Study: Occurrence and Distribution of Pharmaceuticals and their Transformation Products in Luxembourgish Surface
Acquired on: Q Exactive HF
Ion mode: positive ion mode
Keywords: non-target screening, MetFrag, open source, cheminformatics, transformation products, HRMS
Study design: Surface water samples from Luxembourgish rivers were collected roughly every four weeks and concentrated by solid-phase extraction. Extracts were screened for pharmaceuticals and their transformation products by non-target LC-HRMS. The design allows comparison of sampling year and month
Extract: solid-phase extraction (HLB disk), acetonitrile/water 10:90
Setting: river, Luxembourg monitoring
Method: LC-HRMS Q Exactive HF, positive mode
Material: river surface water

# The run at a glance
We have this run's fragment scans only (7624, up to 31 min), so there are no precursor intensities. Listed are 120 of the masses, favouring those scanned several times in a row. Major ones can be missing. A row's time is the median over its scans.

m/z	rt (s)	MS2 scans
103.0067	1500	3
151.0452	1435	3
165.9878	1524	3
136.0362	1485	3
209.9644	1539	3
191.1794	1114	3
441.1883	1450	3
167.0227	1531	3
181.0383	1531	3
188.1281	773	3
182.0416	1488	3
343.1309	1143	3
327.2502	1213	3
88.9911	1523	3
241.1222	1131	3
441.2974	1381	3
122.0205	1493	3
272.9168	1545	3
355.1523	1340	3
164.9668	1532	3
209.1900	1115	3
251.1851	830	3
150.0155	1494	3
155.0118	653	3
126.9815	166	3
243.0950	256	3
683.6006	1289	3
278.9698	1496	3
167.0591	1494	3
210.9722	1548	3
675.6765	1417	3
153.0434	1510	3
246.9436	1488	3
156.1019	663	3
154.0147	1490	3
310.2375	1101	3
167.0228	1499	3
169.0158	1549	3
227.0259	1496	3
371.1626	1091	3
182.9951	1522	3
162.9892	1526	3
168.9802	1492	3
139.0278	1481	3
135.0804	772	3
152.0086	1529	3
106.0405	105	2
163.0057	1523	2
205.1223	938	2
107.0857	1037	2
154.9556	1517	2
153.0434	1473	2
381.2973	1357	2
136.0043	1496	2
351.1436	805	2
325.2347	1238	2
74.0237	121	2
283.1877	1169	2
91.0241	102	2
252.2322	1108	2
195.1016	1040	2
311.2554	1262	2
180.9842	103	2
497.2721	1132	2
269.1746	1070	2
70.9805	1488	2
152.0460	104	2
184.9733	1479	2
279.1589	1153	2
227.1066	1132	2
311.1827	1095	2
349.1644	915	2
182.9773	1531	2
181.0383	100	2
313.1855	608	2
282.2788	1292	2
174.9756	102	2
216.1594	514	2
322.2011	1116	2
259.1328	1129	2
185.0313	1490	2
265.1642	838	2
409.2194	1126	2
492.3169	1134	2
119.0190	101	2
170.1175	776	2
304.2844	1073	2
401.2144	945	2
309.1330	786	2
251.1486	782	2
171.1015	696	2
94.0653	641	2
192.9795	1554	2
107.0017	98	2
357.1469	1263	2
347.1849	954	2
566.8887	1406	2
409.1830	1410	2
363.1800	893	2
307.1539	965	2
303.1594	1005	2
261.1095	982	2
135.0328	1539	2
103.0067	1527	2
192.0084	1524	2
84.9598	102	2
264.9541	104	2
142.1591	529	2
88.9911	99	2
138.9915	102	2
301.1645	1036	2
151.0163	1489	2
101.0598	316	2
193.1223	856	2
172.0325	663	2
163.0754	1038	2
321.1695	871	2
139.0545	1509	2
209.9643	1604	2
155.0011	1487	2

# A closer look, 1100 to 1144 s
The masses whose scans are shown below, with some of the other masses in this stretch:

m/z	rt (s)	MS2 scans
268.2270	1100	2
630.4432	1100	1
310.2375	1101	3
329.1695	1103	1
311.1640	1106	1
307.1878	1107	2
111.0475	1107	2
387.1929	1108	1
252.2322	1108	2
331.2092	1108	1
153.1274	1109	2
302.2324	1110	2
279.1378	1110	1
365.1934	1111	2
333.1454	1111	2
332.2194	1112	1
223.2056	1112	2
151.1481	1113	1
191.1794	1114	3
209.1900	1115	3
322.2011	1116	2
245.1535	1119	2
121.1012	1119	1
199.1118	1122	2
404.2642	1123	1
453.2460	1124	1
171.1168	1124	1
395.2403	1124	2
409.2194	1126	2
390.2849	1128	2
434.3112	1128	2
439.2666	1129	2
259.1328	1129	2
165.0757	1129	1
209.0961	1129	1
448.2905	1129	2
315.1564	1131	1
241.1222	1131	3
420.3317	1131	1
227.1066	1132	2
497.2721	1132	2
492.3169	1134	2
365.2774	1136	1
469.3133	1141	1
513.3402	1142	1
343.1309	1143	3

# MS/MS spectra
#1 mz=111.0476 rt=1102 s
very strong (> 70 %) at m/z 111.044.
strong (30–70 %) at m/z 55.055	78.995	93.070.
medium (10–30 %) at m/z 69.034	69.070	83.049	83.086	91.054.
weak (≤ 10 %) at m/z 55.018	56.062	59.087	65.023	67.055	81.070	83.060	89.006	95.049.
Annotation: Unknown.

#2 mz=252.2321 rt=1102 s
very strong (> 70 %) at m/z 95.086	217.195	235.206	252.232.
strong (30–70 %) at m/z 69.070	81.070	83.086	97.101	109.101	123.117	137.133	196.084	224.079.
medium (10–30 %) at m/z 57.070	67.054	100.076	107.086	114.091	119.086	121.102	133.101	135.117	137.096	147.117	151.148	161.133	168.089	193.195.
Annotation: Ion C16H30NO+, likely [M+H]+ of C16H29NO; structure open.
Fragment ions:
  252.232 C16H30NO+ (precursor)
  235.206 C16H27O+ (NH3 lost)
  217.195 C16H25+ (H2O + NH3 lost)
  193.195 C14H25+ (C2H5NO lost)
  151.148 C11H19+
  137.133 C10H17+
  137.096 C9H13O+
  135.117 C10H15+
  133.101 C10H13+
  123.117 C9H15+
  121.102 C9H13+
  119.086 C9H11+
  114.091 C6H12NO+
  109.101 C8H13+
  107.086 C8H11+
  100.076 C5H10NO+
  97.101 C7H13+
  95.086 C7H11+
  83.086 C6H11+
  81.070 C6H9+
  69.070 C5H9+
  67.054 C5H7+
  57.070 C4H9+

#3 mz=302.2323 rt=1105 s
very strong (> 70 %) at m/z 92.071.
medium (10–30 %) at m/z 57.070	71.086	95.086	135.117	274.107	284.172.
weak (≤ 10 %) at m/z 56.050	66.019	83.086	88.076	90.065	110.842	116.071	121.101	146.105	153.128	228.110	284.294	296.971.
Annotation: The ion is C16H32NO4+.
Fragment ions:
  153.128 C10H17O+
  135.117 C10H15+
  121.101 C9H13+
  116.071 C5H10NO2+
  95.086 C7H11+
  92.071 C3H10NO2+
  88.076 C4H10NO+
  83.086 C6H11+
  71.086 C5H11+
  57.070 C4H9+
  56.050 C3H6N+

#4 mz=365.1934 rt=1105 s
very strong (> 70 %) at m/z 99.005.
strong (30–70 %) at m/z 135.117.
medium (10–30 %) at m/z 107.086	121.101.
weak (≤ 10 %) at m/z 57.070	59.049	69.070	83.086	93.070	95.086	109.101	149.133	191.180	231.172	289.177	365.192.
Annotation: Ion C18H30NaO6+, likely [M+Na]+ of C18H30O6; structure open.
Fragment ions:
  365.192 C18H30NaO6+ (precursor)
  289.177 C16H26NaO3+ (C2H4O3 lost)
  191.180 C14H23+
  149.133 C11H17+
  135.117 C10H15+
  121.101 C9H13+
  107.086 C8H11+
  99.005 C2H4NaO3+
  83.086 C6H11+

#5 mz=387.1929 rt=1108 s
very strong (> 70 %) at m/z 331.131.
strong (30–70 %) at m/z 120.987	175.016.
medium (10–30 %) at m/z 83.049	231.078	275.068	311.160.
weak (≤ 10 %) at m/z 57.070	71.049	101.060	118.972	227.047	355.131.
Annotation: Tentative composition C21H27N2O5+. This scan alone may not settle the call.
Fragment ions:
  331.131 C17H19N2O5+ (C4H8 lost)
  311.160 C15H23N2O5+ (C6H4 lost)
  101.060 C5H9O2+
  83.049 C5H7O+
  71.049 C4H7O+
  57.070 C4H9+

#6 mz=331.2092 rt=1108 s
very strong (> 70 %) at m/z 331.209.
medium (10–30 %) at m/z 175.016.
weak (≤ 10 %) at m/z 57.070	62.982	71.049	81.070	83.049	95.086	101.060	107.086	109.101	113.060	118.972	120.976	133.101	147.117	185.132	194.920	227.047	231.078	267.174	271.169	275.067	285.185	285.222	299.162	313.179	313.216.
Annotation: Tentative composition C13H27N6O4+. The call may need more than this one scan.

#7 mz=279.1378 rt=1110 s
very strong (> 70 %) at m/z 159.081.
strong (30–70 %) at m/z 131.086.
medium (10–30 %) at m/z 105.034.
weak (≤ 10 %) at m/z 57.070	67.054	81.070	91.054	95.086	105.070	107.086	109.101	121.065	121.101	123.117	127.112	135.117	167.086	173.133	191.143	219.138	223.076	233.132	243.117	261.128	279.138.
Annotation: The ion is C19H19O2+.
Fragment ions:
  279.138 C19H19O2+ (precursor)
  233.132 C18H17+ (CH2O2 lost)
  223.076 C15H11O2+ (C4H8 lost)
  159.081 C11H11O+
  131.086 C10H11+
  109.101 C8H13+
  105.034 C7H5O+
  95.086 C7H11+
  91.054 C7H7+
  81.070 C6H9+
  57.070 C4H9+

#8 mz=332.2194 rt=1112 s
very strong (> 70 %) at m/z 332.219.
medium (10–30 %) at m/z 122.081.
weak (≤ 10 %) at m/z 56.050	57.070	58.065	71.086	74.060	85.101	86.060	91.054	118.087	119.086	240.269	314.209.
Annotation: The ion is C18H31NNaO3+. This ion alone may not settle the call.
Fragment ions:
  332.219 C18H31NNaO3+ (precursor)
  314.209 C18H29NNaO2+ (H2O lost)
  122.081 C4H12NO3+
  119.086 C9H11+
  118.087 C5H12NO2+
  91.054 C7H7+
  86.060 C4H8NO+
  85.101 C6H13+
  74.060 C3H8NO+
  71.086 C5H11+
  58.065 C3H8N+
  57.070 C4H9+
  56.050 C3H6N+

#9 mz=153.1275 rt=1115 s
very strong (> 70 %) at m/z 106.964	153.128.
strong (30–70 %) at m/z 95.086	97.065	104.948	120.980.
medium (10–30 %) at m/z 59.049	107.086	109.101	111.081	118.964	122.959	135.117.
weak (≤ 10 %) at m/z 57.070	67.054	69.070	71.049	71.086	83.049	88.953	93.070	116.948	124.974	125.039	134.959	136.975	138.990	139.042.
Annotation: The ion is C10H17O+.

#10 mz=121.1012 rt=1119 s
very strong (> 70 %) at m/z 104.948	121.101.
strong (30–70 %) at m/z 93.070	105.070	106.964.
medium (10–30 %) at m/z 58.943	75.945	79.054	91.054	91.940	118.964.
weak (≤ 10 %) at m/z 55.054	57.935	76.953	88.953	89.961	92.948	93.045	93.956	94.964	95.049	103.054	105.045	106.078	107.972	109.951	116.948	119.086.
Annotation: The ion is C9H13+.

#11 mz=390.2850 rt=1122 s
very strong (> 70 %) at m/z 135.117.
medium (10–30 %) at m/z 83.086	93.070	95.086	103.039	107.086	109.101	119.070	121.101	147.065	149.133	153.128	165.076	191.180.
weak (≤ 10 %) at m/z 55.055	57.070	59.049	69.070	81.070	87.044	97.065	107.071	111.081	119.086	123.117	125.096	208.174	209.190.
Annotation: Ion C20H40NO6+, likely [M+NH4]+ of C20H36O6; structure open.
Fragment ions:
  191.180 C14H23+
  165.076 C6H13O5+
  153.128 C10H17O+
  149.133 C11H17+
  147.065 C6H11O4+
  135.117 C10H15+
  121.101 C9H13+
  119.070 C5H11O3+
  109.101 C8H13+
  107.086 C8H11+
  107.071 C4H11O3+
  103.039 C4H7O3+
  97.065 C6H9O+
  95.086 C7H11+
  93.070 C7H9+
  87.044 C4H7O2+
  83.086 C6H11+
  69.070 C5H9+
  59.049 C3H7O+
  57.070 C4H9+

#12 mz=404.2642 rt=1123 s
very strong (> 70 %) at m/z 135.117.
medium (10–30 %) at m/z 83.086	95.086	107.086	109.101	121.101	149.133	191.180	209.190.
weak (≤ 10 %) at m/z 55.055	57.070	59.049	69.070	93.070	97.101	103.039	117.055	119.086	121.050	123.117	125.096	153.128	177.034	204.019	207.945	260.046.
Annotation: Ion C20H38NO7+, likely [M+NH4]+ of C20H34O7; structure open.
Fragment ions:
  209.190 C14H25O+
  191.180 C14H23+
  153.128 C10H17O+
  149.133 C11H17+
  135.117 C10H15+
  125.096 C8H13O+
  121.101 C9H13+
  121.050 C4H9O4+
  109.101 C8H13+
  107.086 C8H11+
  103.039 C4H7O3+
  95.086 C7H11+
  93.070 C7H9+
  83.086 C6H11+
  69.070 C5H9+
  59.049 C3H7O+
  57.070 C4H9+

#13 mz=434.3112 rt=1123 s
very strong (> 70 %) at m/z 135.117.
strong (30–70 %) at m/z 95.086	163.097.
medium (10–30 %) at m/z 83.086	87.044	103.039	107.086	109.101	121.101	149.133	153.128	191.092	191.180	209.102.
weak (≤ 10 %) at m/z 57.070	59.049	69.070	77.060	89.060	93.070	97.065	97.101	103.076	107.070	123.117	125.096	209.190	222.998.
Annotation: Ion C22H44NO7+, likely [M+NH4]+ of C22H40O7; structure open.
Fragment ions:
  209.190 C14H25O+
  209.102 C8H17O6+
  191.180 C14H23+
  191.092 C8H15O5+
  163.097 C7H15O4+
  153.128 C10H17O+
  149.133 C11H17+
  135.117 C10H15+
  125.096 C8H13O+
  121.101 C9H13+
  109.101 C8H13+
  107.086 C8H11+
  107.070 C4H11O3+
  103.039 C4H7O3+
  97.065 C6H9O+
  95.086 C7H11+
  93.070 C7H9+
  89.060 C4H9O2+
  87.044 C4H7O2+
  83.086 C6H11+
  77.060 C3H9O2+
  69.070 C5H9+
  59.049 C3H7O+
  57.070 C4H9+

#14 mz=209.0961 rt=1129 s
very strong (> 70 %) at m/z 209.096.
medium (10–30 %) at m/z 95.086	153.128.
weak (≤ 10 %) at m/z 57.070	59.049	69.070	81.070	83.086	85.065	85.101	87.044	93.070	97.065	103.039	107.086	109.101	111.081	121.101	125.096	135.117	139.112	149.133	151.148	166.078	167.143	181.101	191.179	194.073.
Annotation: Tentative composition C15H13O+.

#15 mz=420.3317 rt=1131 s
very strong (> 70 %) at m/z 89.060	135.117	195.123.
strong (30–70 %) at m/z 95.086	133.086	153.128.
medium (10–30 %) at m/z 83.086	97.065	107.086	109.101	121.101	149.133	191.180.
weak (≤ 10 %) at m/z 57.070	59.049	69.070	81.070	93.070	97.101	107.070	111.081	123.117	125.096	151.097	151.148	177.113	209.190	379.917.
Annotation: Ion C22H46NO6+, likely [M+NH4]+ of C22H42O6; structure open.
Fragment ions:
  209.190 C14H25O+
  195.123 C8H19O5+
  191.180 C14H23+
  153.128 C10H17O+
  151.097 C6H15O4+
  149.133 C11H17+
  135.117 C10H15+
  125.096 C8H13O+
  123.117 C9H15+
  121.101 C9H13+
  109.101 C8H13+
  107.086 C8H11+
  107.070 C4H11O3+
  97.065 C6H9O+
  95.086 C7H11+
  93.070 C7H9+
  83.086 C6H11+
  69.070 C5H9+
  59.049 C3H7O+
  57.070 C4H9+

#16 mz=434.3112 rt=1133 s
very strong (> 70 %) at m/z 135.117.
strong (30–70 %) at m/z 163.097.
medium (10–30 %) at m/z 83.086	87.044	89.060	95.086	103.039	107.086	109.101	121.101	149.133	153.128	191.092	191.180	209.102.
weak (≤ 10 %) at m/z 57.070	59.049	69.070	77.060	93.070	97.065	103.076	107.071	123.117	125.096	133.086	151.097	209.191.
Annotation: Ion C22H44NO7+, likely [M+NH4]+ of C22H40O7; structure open.
Fragment ions:
  209.191 C14H25O+
  209.102 C8H17O6+
  191.180 C14H23+
  191.092 C8H15O5+
  163.097 C7H15O4+
  153.128 C10H17O+
  151.097 C6H15O4+
  149.133 C11H17+
  135.117 C10H15+
  125.096 C8H13O+
  121.101 C9H13+
  109.101 C8H13+
  107.086 C8H11+
  107.071 C4H11O3+
  103.039 C4H7O3+
  97.065 C6H9O+
  95.086 C7H11+
  93.070 C7H9+
  89.060 C4H9O2+
  87.044 C4H7O2+
  83.086 C6H11+
  77.060 C3H9O2+
  69.070 C5H9+
  59.049 C3H7O+
  57.070 C4H9+

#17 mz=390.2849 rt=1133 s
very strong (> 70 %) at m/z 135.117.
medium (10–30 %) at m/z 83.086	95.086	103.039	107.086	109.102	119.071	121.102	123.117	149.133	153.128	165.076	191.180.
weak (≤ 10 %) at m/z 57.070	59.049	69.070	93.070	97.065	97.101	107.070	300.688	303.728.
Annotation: Ion C20H40NO6+, likely [M+NH4]+ of C20H36O6; structure open.
Fragment ions:
  191.180 C14H23+
  165.076 C6H13O5+
  153.128 C10H17O+
  149.133 C11H17+
  135.117 C10H15+
  123.117 C9H15+
  121.102 C9H13+
  119.071 C5H11O3+
  109.102 C8H13+
  107.086 C8H11+
  107.070 C4H11O3+
  103.039 C4H7O3+
  97.101 C7H13+
  97.065 C6H9O+
  95.086 C7H11+
  93.070 C7H9+
  83.086 C6H11+
  69.070 C5H9+
  59.049 C3H7O+
  57.070 C4H9+

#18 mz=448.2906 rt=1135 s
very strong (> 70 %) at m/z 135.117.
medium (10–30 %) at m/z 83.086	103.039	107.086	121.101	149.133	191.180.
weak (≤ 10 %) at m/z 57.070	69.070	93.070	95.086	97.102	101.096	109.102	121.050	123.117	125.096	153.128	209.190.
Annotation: Ion C22H42NO8+, likely [M+NH4]+ of C22H38O8; structure open.
Fragment ions:
  209.190 C14H25O+
  191.180 C14H23+
  153.128 C10H17O+
  149.133 C11H17+
  135.117 C10H15+
  121.101 C9H13+
  109.102 C8H13+
  107.086 C8H11+
  103.039 C4H7O3+
  101.096 C6H13O+
  95.086 C7H11+
  93.070 C7H9+
  83.086 C6H11+
  69.070 C5H9+
  57.070 C4H9+

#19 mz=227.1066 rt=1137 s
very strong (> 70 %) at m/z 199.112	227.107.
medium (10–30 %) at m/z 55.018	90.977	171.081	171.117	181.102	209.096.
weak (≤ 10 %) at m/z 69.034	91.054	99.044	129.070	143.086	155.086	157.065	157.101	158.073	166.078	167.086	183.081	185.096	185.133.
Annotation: The ion is C15H15O2+.
Fragment ions:
  227.107 C15H15O2+ (precursor)
  209.096 C15H13O+ (H2O lost)
  199.112 C14H15O+ (CO lost)
  185.096 C13H13O+ (C2H2O lost)
  181.102 C14H13+ (CH2O2 lost)
  171.117 C13H15+ (C2O2 lost)
  171.081 C12H11O+ (C3H4O lost)
  167.086 C13H11+ (C2H4O2 lost)
  157.101 C12H13+ (C3H2O2 lost)
  143.086 C11H11+ (C4H4O2 lost)
  129.070 C10H9+ (C5H6O2 lost)
  69.034 C4H5O+
  55.018 C3H3O+

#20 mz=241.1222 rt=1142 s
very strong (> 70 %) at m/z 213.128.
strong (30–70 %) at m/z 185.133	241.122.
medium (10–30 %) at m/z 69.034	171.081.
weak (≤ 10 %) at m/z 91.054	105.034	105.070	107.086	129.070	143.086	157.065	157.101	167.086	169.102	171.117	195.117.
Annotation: The ion is C16H17O2+.
Fragment ions:
  241.122 C16H17O2+ (precursor)
  213.128 C15H17O+ (CO lost)
  195.117 C15H15+ (CH2O2 lost)
  185.133 C14H17+ (C2O2 lost)
  171.117 C13H15+ (C3H2O2 lost)
  171.081 C12H11O+ (C4H6O lost)
  143.086 C11H11+ (C5H6O2 lost)
  129.070 C10H9+
  105.070 C8H9+
  91.054 C7H7+
  69.034 C4H5O+

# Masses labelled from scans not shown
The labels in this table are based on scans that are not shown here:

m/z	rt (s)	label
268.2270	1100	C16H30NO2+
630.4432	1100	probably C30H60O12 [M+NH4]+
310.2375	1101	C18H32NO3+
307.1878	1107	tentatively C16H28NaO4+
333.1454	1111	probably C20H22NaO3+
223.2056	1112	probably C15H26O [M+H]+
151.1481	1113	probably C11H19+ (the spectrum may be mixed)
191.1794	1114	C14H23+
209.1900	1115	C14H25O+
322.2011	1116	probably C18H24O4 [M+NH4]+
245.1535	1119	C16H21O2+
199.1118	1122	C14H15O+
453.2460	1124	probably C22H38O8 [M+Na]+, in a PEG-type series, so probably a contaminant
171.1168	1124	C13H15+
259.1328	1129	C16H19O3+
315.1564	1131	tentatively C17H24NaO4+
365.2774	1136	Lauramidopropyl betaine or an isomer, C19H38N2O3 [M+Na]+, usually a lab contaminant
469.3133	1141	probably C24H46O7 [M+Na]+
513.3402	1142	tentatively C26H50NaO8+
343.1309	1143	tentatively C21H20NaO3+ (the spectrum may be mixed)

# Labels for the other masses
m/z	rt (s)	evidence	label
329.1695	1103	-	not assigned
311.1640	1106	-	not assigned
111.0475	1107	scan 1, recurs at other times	not assigned (perhaps background, or a peak's tail)
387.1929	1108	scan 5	tentatively C21H27N2O5+
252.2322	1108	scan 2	probably C16H29NO [M+H]+
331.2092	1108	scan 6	tentatively C13H27N6O4+
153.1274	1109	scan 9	probably C10H17O+
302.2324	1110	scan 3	C16H32NO4+
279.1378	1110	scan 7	C19H19O2+
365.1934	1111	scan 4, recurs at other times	probably C18H30O6 [M+Na]+ (perhaps background, or a peak's tail)
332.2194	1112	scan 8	probably C18H31NNaO3+
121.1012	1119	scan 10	probably C9H13+
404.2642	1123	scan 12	probably C20H34O7 [M+NH4]+, in a PEG-type series, so probably a contaminant
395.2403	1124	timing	probably [M+Na]+ of the molecule that gives 390.2849 (C20H36O6)
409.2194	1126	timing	probably [M+Na]+ of the molecule that gives 404.2642 (C20H34O7), in a PEG-type series, so probably a contaminant
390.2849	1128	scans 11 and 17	probably C20H36O6 [M+NH4]+
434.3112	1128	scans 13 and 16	probably C22H40O7 [M+NH4]+
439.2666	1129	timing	probably [M+Na]+ of the molecule that gives 434.3112 (C22H40O7)
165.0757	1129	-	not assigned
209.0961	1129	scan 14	tentatively C15H13O+
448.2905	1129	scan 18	probably C22H38O8 [M+NH4]+, in a PEG-type series, so probably a contaminant
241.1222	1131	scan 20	C16H17O2+
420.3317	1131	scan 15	probably C22H42O6 [M+NH4]+
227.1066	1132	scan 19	C15H15O2+
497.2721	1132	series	likely a PEG-type polymer or detergent, in a series 44.026 Da apart in neutral mass
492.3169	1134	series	likely a PEG-type polymer or detergent, in a series 44.026 Da apart in neutral mass

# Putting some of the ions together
- At 1123 s, 2 masses probably come from one molecule, C20H34O7, in a PEG-type series, so probably a contaminant: 404.2642 [M+NH4]+ and 409.2194 [M+Na]+.
- At 1128 s, 2 masses probably come from one molecule, C20H36O6: 390.2849 [M+NH4]+ and 395.2403 [M+Na]+.
- At 1128 s, 2 masses probably come from one molecule, C22H40O7: 434.3112 [M+NH4]+ and 439.2666 [M+Na]+.